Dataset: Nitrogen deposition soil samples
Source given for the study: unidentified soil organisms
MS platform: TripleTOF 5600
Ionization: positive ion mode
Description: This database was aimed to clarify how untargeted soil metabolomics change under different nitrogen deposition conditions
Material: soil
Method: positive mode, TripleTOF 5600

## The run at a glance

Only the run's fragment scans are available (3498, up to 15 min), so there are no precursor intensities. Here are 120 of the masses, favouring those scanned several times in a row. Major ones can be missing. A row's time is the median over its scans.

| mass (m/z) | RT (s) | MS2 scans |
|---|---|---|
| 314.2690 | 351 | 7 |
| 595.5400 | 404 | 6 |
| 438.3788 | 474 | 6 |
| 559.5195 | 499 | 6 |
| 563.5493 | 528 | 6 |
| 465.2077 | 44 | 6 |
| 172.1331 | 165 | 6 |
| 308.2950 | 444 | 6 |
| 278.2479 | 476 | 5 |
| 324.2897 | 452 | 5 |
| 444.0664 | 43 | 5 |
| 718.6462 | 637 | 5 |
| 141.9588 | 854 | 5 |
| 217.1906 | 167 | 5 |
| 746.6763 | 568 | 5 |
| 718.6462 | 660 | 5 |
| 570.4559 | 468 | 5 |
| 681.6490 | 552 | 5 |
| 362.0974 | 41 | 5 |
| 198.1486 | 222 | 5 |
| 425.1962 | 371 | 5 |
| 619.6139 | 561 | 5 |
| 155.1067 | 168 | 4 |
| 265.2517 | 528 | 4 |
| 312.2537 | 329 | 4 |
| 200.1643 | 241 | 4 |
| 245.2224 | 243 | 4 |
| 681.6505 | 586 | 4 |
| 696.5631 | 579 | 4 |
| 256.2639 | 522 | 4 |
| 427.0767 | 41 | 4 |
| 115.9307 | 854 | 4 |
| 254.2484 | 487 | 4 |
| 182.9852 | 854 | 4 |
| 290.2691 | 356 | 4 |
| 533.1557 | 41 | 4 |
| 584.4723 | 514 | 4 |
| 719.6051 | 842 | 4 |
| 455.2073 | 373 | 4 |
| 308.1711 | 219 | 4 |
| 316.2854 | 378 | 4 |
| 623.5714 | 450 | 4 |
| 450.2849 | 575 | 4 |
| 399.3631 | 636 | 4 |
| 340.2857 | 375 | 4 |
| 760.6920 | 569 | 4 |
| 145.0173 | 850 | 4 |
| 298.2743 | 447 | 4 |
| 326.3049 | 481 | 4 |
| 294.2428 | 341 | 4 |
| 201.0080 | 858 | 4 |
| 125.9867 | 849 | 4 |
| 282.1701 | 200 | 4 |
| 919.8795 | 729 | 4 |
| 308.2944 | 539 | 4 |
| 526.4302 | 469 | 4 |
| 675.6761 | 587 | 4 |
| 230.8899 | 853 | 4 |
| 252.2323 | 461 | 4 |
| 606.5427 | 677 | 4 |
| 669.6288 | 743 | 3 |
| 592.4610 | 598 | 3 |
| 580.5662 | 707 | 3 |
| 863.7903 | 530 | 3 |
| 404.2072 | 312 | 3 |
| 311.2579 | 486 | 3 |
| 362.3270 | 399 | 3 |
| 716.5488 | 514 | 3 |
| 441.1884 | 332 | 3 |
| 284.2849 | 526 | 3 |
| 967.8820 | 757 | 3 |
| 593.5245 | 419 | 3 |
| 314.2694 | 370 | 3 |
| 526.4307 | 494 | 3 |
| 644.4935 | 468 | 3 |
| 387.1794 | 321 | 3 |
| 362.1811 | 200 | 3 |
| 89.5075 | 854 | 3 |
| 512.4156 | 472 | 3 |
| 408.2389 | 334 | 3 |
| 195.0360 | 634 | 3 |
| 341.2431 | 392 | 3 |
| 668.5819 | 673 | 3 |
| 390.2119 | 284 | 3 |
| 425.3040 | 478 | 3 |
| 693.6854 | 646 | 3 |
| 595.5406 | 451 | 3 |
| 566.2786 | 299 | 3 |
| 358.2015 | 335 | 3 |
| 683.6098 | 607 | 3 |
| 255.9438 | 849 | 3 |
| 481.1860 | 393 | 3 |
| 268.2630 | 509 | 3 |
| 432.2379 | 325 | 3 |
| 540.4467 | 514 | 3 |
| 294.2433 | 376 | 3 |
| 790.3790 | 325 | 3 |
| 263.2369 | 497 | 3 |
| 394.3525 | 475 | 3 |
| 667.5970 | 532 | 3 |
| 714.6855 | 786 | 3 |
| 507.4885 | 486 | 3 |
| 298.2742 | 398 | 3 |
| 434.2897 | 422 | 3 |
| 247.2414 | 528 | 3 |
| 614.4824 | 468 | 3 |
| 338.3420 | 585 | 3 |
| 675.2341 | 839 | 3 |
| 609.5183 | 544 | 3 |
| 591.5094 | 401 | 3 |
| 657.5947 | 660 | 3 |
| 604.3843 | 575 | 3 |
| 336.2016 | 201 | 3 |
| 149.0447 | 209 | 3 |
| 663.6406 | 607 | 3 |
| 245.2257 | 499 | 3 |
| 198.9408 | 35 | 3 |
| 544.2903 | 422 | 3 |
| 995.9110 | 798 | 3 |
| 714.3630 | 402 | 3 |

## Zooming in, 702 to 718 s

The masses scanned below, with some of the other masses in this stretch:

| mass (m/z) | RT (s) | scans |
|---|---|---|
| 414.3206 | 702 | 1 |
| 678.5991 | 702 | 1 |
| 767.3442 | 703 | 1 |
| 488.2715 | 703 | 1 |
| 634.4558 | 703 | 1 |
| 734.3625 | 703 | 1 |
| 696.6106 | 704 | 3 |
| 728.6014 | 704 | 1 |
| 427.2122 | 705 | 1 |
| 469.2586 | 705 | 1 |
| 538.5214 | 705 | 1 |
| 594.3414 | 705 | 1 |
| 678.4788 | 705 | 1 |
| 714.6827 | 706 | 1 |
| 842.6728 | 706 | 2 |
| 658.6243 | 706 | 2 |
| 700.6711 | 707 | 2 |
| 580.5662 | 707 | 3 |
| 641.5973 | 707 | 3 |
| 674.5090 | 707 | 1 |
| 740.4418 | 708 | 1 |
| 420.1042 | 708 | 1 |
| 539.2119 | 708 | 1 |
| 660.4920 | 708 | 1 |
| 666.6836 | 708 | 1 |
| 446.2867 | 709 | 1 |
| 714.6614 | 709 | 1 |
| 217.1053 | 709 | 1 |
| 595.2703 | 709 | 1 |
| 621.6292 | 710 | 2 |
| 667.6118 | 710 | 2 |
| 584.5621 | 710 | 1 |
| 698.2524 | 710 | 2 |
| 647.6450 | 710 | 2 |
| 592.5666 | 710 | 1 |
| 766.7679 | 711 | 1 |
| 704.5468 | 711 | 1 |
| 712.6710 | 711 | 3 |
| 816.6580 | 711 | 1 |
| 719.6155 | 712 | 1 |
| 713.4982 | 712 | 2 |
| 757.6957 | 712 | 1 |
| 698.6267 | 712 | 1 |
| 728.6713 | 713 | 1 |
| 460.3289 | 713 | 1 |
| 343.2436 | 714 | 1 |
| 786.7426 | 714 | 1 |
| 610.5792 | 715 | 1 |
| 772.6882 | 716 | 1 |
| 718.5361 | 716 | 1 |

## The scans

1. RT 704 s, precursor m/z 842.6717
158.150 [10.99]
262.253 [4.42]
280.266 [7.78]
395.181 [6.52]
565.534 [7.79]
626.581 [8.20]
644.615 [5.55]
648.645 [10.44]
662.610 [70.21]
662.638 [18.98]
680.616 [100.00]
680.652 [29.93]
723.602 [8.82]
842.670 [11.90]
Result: A weak lead: HexCer 42:2;O4, C48H91NO10, [M+H]+. Estimated probability 0.51.
Fragment ions:
262.253 = C18H32N+
280.266 = C18H34NO+
648.645 = C46H82N+
662.610 = C42H80NO4+ (loss of C6H12O6)
680.616 = C42H82NO5+ (loss of C6H10O5)
680.652 = C43H86NO4+ (loss of C5H6O6)
723.602 = C40H83O10+ (loss of C8H9N)
842.670 = C48H92NO10+ (precursor)

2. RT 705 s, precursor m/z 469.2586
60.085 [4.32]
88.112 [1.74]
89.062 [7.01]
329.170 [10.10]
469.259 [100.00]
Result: Best ion formula, uncertain: C26H38NaO6+. This ion alone may not settle the call.

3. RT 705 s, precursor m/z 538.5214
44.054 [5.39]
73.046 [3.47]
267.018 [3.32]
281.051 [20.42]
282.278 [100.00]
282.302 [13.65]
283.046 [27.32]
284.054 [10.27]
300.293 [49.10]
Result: Best ion formula, uncertain: C34H68NO3+. This scan alone may not settle the call. Estimated probability 0.77.
Fragment ions:
282.278 = C18H36NO+
300.293 = C18H38NO2+

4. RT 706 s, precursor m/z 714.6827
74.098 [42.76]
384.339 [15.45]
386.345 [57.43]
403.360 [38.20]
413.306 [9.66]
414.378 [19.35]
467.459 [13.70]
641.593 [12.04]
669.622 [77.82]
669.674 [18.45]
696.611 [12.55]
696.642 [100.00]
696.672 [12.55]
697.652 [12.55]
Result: Neutral losses: NH3 to 697.652, H2O to 696.672, C2H7N to 669.622. Fragments with one fitting formula: 74.098 C4H12N+. Candidate ion formulas, none certain: C47H88NO3+, score 0.47.

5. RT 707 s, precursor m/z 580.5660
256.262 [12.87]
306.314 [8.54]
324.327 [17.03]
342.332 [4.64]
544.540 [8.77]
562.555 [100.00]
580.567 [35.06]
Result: A weak lead: Cer 37:1;O2, C37H73NO3, [M+H]+. Estimated probability 0.54.
Fragment ions:
256.262 = C16H34NO+
306.314 = C21H40N+
324.327 = C21H42NO+
562.555 = C37H72NO2+ (loss of H2O)
580.567 = C37H74NO3+ (precursor)

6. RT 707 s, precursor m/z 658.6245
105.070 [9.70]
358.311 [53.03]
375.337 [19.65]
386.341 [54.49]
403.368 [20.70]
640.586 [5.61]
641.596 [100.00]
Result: Best ion formula, uncertain: C42H80N3O2+. Estimated probability 0.65.
Fragment ions:
105.070 = C8H9+
358.311 = C24H40NO+
375.337 = C24H43N2O+
386.341 = C26H44NO+
403.368 = C26H47N2O+
641.596 = C42H77N2O2+ (loss of NH3)
Possible structures for C42H76N2O2 [M+NH4]+ (probability):
CCCCCCCCCCCCCCCCCC(=O)NCc1cccc(CNC(=O)CCCCCCCCCCCCCCC)c1 (in silico): 0.20
none of these: 0.80

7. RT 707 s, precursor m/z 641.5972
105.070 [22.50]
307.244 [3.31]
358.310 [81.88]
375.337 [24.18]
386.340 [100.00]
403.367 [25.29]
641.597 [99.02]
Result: Ion C42H77N2O2+, likely [M+H]+ of C42H76N2O2; structure open. Estimated probability 0.88.
Fragment ions:
105.070 = C8H9+
358.310 = C24H40NO+
375.337 = C24H43N2O+
386.340 = C26H44NO+
403.367 = C26H47N2O+
641.597 = C42H77N2O2+ (precursor)
Possible structures for C42H76N2O2 [M+H]+ (probability):
CCCCCCCCCCCCCCCCCC(=O)NCc1cccc(CNC(=O)CCCCCCCCCCCCCCC)c1 (in silico): 0.21
none of these: 0.79

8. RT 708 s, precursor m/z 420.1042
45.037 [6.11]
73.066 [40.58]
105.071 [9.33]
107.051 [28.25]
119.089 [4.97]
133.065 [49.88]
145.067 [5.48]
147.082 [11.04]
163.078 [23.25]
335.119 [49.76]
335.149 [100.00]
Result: Fragments with one fitting formula: 105.071 C8H9+, 73.066 C4H9O+.

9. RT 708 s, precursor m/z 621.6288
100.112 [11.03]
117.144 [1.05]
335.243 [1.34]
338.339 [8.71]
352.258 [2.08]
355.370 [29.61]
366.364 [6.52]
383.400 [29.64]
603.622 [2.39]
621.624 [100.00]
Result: Ion C40H81N2O2+, likely [M+H]+ of C40H80N2O2; structure open. Estimated probability 0.97. Likely class: Fatty Acyls.
Fragment ions:
100.112 = C6H14N+
338.339 = C22H44NO+
355.370 = C22H47N2O+
383.400 = C24H51N2O+
603.622 = C40H79N2O+ (loss of H2O)
621.624 = C40H81N2O2+ (precursor)
Possible structures for C40H80N2O2 [M+H]+ (probability):
CCCCCCCCCCCCCCCCCC(=O)NCCCCCCNC(=O)CCCCCCCCCCCCCCC (in silico): 0.19
N-[(5R)-5-(hexadecanoylamino)hexyl]octadecanamide, CCCCCCCCCCCCCCCCCC(=O)NCCCCC(C)NC(=O)CCCCCCCCCCCCCCC: 0.07
N-[(2R)-6-(hexadecanoylamino)hexan-2-yl]octadecanamide, CCCCCCCCCCCCCCCCCC(=O)NC(C)CCCCNC(=O)CCCCCCCCCCCCCCC: 0.04
none of these: 0.70

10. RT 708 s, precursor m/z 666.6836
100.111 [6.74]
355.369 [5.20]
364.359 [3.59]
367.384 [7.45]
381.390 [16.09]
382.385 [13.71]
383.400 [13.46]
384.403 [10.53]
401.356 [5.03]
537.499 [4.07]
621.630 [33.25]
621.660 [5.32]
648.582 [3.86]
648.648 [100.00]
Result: Neutral losses: C2H7N to 621.630. Fragments with one fitting formula: 100.111 C6H14N+.

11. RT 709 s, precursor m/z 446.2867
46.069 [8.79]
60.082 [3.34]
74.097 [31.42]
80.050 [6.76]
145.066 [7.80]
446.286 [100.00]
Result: Fragments with one fitting formula: 80.050 C5H6N+, 74.097 C4H12N+, 60.082 C3H10N+. Candidate ion formulas, none certain: C26H40NO5+, score 0.13.

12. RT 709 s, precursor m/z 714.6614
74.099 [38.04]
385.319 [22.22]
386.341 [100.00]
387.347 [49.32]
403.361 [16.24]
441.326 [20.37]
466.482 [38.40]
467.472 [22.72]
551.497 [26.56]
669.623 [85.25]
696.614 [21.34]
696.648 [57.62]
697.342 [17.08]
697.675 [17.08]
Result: Neutral losses: H2O to 696.648.

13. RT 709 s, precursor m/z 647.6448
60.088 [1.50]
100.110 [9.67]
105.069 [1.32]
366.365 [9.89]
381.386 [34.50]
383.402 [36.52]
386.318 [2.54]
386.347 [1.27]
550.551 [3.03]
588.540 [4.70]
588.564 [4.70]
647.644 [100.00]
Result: Ion C42H83N2O2+, likely [M+H]+ of C42H82N2O2; structure open. Estimated probability 0.93. Likely class: Fatty Acyls.
Fragment ions:
381.386 = C24H49N2O+
383.402 = C24H51N2O+
550.551 = C36H72NO2+ (loss of C6H11N)
647.644 = C42H83N2O2+ (precursor)
Possible structures for C42H82N2O2 [M+H]+ (probability):
CCCCCCCCC=CCCCCCCCC(=O)NCCCCC(C)NC(=O)CCCCCCCCCCCCCCCCC: 0.20
CCCCCCCCC=CCCCCCCCC(=O)NCCCCCCNC(=O)CCCCCCCCCCCCCCCCC (in silico): 0.13
none of these: 0.67

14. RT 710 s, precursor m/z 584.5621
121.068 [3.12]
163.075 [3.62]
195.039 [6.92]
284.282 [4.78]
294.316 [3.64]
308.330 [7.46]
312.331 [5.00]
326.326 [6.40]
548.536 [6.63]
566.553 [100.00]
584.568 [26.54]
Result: Best ion formula, uncertain: C36H74NO4+. This ion alone may not settle the call. Estimated probability 0.65.
Fragment ions:
308.330 = C21H42N+
548.536 = C36H70NO2+ (loss of 2 H2O)
566.553 = C36H72NO3+ (loss of H2O)
584.568 = C36H74NO4+ (precursor)

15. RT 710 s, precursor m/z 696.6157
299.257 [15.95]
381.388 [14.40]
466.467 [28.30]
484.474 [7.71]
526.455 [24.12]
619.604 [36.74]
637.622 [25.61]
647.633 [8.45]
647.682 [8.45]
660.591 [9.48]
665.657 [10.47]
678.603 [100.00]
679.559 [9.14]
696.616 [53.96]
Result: Best ion formula, uncertain: C42H82NO6+. Estimated probability 0.81.
Fragment ions:
299.257 = C18H35O3+
484.474 = C30H62NO3+
619.604 = C41H79O3+ (loss of CH3NO3)
660.591 = C42H78NO4+ (loss of 2 H2O)
678.603 = C42H80NO5+ (loss of H2O)
696.616 = C42H82NO6+ (precursor)

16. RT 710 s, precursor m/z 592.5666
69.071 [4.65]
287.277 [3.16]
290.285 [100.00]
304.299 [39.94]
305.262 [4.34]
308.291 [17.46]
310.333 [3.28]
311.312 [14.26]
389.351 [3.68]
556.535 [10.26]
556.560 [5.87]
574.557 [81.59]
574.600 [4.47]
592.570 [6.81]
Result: A weak lead: Cer 38:2;O2, C38H73NO3, [M+H]+. Estimated probability 0.66.
Fragment ions:
69.071 = C5H9+
290.285 = C20H36N+
304.299 = C21H38N+
574.557 = C38H72NO2+ (loss of H2O)
592.570 = C38H74NO3+ (precursor)

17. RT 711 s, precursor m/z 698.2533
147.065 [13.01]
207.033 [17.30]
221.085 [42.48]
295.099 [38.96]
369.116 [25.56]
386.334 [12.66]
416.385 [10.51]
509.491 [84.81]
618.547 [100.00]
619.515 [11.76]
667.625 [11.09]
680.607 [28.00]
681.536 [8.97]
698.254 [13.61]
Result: Unassigned.

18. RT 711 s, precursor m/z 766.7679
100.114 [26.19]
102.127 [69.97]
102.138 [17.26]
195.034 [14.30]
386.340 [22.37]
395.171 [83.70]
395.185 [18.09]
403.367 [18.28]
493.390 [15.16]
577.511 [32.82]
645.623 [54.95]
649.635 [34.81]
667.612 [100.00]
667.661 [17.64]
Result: Fragments with one fitting formula: 102.127 C6H16N+, 100.114 C6H14N+.

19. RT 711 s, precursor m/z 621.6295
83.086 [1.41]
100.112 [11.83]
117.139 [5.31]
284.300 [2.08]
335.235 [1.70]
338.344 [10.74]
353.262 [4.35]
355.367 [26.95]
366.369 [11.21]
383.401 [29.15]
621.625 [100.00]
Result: Ion C40H81N2O2+, likely [M+H]+ of C40H80N2O2; structure open. Estimated probability 0.99. Likely class: Fatty Acyls.
Fragment ions:
83.086 = C6H11+
100.112 = C6H14N+
117.139 = C6H17N2+
338.344 = C22H44NO+
355.367 = C22H47N2O+
383.401 = C24H51N2O+
621.625 = C40H81N2O2+ (precursor)
Possible structures for C40H80N2O2 [M+H]+ (probability):
CCCCCCCCCCCCCCCCCC(=O)NCCCCCCNC(=O)CCCCCCCCCCCCCCC (in silico): 0.19
N-[(5R)-5-(hexadecanoylamino)hexyl]octadecanamide, CCCCCCCCCCCCCCCCCC(=O)NCCCCC(C)NC(=O)CCCCCCCCCCCCCCC: 0.07
N-[(2R)-6-(hexadecanoylamino)hexan-2-yl]octadecanamide, CCCCCCCCCCCCCCCCCC(=O)NC(C)CCCCNC(=O)CCCCCCCCCCCCCCC: 0.04
none of these: 0.70

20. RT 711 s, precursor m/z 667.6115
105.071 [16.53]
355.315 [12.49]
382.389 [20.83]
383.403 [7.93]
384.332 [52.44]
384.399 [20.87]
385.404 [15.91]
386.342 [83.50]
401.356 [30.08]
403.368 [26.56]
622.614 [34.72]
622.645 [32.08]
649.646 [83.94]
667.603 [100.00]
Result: Fragments with one fitting formula: 105.071 C8H9+.

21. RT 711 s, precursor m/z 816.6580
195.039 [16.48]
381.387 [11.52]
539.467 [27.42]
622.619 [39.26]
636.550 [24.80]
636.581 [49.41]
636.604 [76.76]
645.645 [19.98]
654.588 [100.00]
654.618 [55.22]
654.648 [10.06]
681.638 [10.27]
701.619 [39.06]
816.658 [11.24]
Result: Ion C46H90NO10+, likely [M+H]+ of C46H89NO10; structure open. Estimated probability 0.77.
Fragment ions:
539.467 = C33H63O5+
622.619 = C40H80NO3+ (loss of C6H10O7)
636.604 = C44H78NO+
654.588 = C43H76NO3+
654.618 = C44H80NO2+
681.638 = C43H85O5+ (loss of C3H5NO5)
816.658 = C46H90NO10+ (precursor)

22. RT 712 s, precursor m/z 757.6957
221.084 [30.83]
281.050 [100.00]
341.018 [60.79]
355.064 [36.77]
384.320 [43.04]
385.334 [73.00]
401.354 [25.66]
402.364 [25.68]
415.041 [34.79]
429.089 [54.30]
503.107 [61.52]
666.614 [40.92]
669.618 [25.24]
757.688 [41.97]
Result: Unassigned.

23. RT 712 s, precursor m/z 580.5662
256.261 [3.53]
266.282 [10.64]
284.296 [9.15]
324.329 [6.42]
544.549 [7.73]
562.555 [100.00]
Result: Ion C37H74NO3+, likely [M+H]+ of C37H73NO3; structure open. Estimated probability 0.99. Likely class: Sphingolipids.
Fragment ions:
266.282 = C18H36N+
284.296 = C18H38NO+
324.329 = C21H42NO+
544.549 = C37H70NO+ (loss of 2 H2O)
562.555 = C37H72NO2+ (loss of H2O)

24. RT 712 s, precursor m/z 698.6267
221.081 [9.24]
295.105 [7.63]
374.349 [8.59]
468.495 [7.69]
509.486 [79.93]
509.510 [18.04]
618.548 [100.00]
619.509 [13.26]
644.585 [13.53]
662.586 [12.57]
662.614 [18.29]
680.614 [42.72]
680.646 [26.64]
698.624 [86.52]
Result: Best ion formula, uncertain: C42H84NO6+. This scan alone may not settle the call. Estimated probability 0.79.
Fragment ions:
618.548 = C39H72NO4+
644.585 = C38H78NO6+ (loss of C4H6)
662.614 = C42H80NO4+ (loss of 2 H2O)
680.614 = C42H82NO5+ (loss of H2O)
698.624 = C42H84NO6+ (precursor)

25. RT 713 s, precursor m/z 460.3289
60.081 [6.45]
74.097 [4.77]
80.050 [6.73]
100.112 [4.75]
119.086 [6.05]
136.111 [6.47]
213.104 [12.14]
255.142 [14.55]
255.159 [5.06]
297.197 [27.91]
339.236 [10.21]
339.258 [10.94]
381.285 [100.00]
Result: Fragments with one fitting formula: 119.086 C9H11+, 80.050 C5H6N+, 60.081 C3H10N+.

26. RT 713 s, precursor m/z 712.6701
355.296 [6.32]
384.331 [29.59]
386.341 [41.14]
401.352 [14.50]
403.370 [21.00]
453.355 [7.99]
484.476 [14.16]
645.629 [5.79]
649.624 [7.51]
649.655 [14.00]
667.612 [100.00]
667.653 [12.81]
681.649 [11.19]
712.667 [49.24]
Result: Neutral losses: CH3NO to 667.653, C2H7N to 667.612. Candidate ion formulas, none certain: C46H86N3O2+, score 0.36.

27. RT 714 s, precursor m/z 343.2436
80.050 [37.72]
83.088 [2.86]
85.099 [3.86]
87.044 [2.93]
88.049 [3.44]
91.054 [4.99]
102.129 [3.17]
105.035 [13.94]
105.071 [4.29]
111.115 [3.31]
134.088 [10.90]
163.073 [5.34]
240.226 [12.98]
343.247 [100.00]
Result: Fragments with one fitting formula: 105.071 C8H9+, 102.129 C6H16N+, 87.044 C4H7O2+, 80.050 C5H6N+.

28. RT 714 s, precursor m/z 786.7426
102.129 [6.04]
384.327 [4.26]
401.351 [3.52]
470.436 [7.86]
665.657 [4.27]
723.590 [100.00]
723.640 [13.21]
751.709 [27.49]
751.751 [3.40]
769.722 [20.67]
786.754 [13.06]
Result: Neutral losses: NH3 to 769.722, H2O + NH3 to 751.709. Fragments with one fitting formula: 102.129 C6H16N+.

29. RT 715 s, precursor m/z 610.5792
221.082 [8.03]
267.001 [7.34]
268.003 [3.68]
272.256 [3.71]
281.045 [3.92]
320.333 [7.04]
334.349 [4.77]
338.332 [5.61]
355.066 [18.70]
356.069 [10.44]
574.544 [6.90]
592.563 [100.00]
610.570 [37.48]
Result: Ion C38H76NO4+, likely [M+H]+ of C38H75NO4; structure open. Estimated probability 0.94.
Fragment ions:
320.333 = C22H42N+
334.349 = C23H44N+
592.563 = C38H74NO3+ (loss of H2O)

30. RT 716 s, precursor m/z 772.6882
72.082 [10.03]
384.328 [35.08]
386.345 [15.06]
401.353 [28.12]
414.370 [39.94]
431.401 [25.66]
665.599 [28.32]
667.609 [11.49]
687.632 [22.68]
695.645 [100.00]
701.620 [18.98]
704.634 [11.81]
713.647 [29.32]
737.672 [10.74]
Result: Fragments with one fitting formula: 72.082 C4H10N+.

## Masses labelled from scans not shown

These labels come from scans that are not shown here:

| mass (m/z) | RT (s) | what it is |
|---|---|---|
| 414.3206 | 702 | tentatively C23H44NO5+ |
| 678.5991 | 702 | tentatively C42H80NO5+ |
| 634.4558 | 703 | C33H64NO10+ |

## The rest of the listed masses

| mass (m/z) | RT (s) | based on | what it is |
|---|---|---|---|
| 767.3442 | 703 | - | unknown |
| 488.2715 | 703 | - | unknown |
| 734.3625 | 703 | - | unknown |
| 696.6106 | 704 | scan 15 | tentatively C42H82NO6+ |
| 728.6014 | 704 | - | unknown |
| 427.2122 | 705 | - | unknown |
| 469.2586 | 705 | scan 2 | tentatively C26H38NaO6+ |
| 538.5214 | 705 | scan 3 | tentatively C34H68NO3+ |
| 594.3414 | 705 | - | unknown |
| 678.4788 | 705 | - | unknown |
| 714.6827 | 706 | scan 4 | unknown |
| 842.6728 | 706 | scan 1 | tentatively HexCer 42:2;O4, C48H91NO10 [M+H]+ |
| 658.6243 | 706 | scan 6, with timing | probably [M+NH4]+ of the molecule that gives 641.5973 (C42H76N2O2) |
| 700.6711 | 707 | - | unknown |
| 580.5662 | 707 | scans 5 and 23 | tentatively Cer 37:1;O2, C37H73NO3 [M+H]+ |
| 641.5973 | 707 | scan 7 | probably C42H76N2O2 [M+H]+ |
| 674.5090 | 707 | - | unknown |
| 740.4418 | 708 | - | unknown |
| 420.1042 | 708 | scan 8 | unknown |
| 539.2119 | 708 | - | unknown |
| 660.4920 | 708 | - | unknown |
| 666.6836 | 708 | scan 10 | unknown |
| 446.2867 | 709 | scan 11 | unknown |
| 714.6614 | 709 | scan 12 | unknown |
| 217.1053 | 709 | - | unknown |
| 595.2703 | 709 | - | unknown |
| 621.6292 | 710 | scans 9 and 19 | probably C40H80N2O2 [M+H]+ |
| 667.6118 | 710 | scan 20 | unknown |
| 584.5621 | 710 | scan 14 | tentatively C36H74NO4+ |
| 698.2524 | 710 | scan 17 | unknown |
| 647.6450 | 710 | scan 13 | probably C42H82N2O2 [M+H]+ |
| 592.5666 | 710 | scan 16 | tentatively Cer 38:2;O2, C38H73NO3 [M+H]+ |
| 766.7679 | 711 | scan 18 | unknown |
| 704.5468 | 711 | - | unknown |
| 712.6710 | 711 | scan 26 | unknown |
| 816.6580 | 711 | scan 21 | probably C46H89NO10 [M+H]+ |
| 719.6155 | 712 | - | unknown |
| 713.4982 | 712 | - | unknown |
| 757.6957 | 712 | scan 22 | unknown |
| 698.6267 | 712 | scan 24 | tentatively C42H84NO6+ |
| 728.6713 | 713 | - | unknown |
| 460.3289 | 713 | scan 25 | unknown |
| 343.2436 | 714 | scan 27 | unknown |
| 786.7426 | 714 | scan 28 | unknown |
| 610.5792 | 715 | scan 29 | probably C38H75NO4 [M+H]+ |
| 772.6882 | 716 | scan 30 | unknown |
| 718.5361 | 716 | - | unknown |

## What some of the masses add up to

- At 707 s, 2 masses probably come from one molecule, C42H76N2O2: 641.5973 [M+H]+ and 658.6243 [M+NH4]+.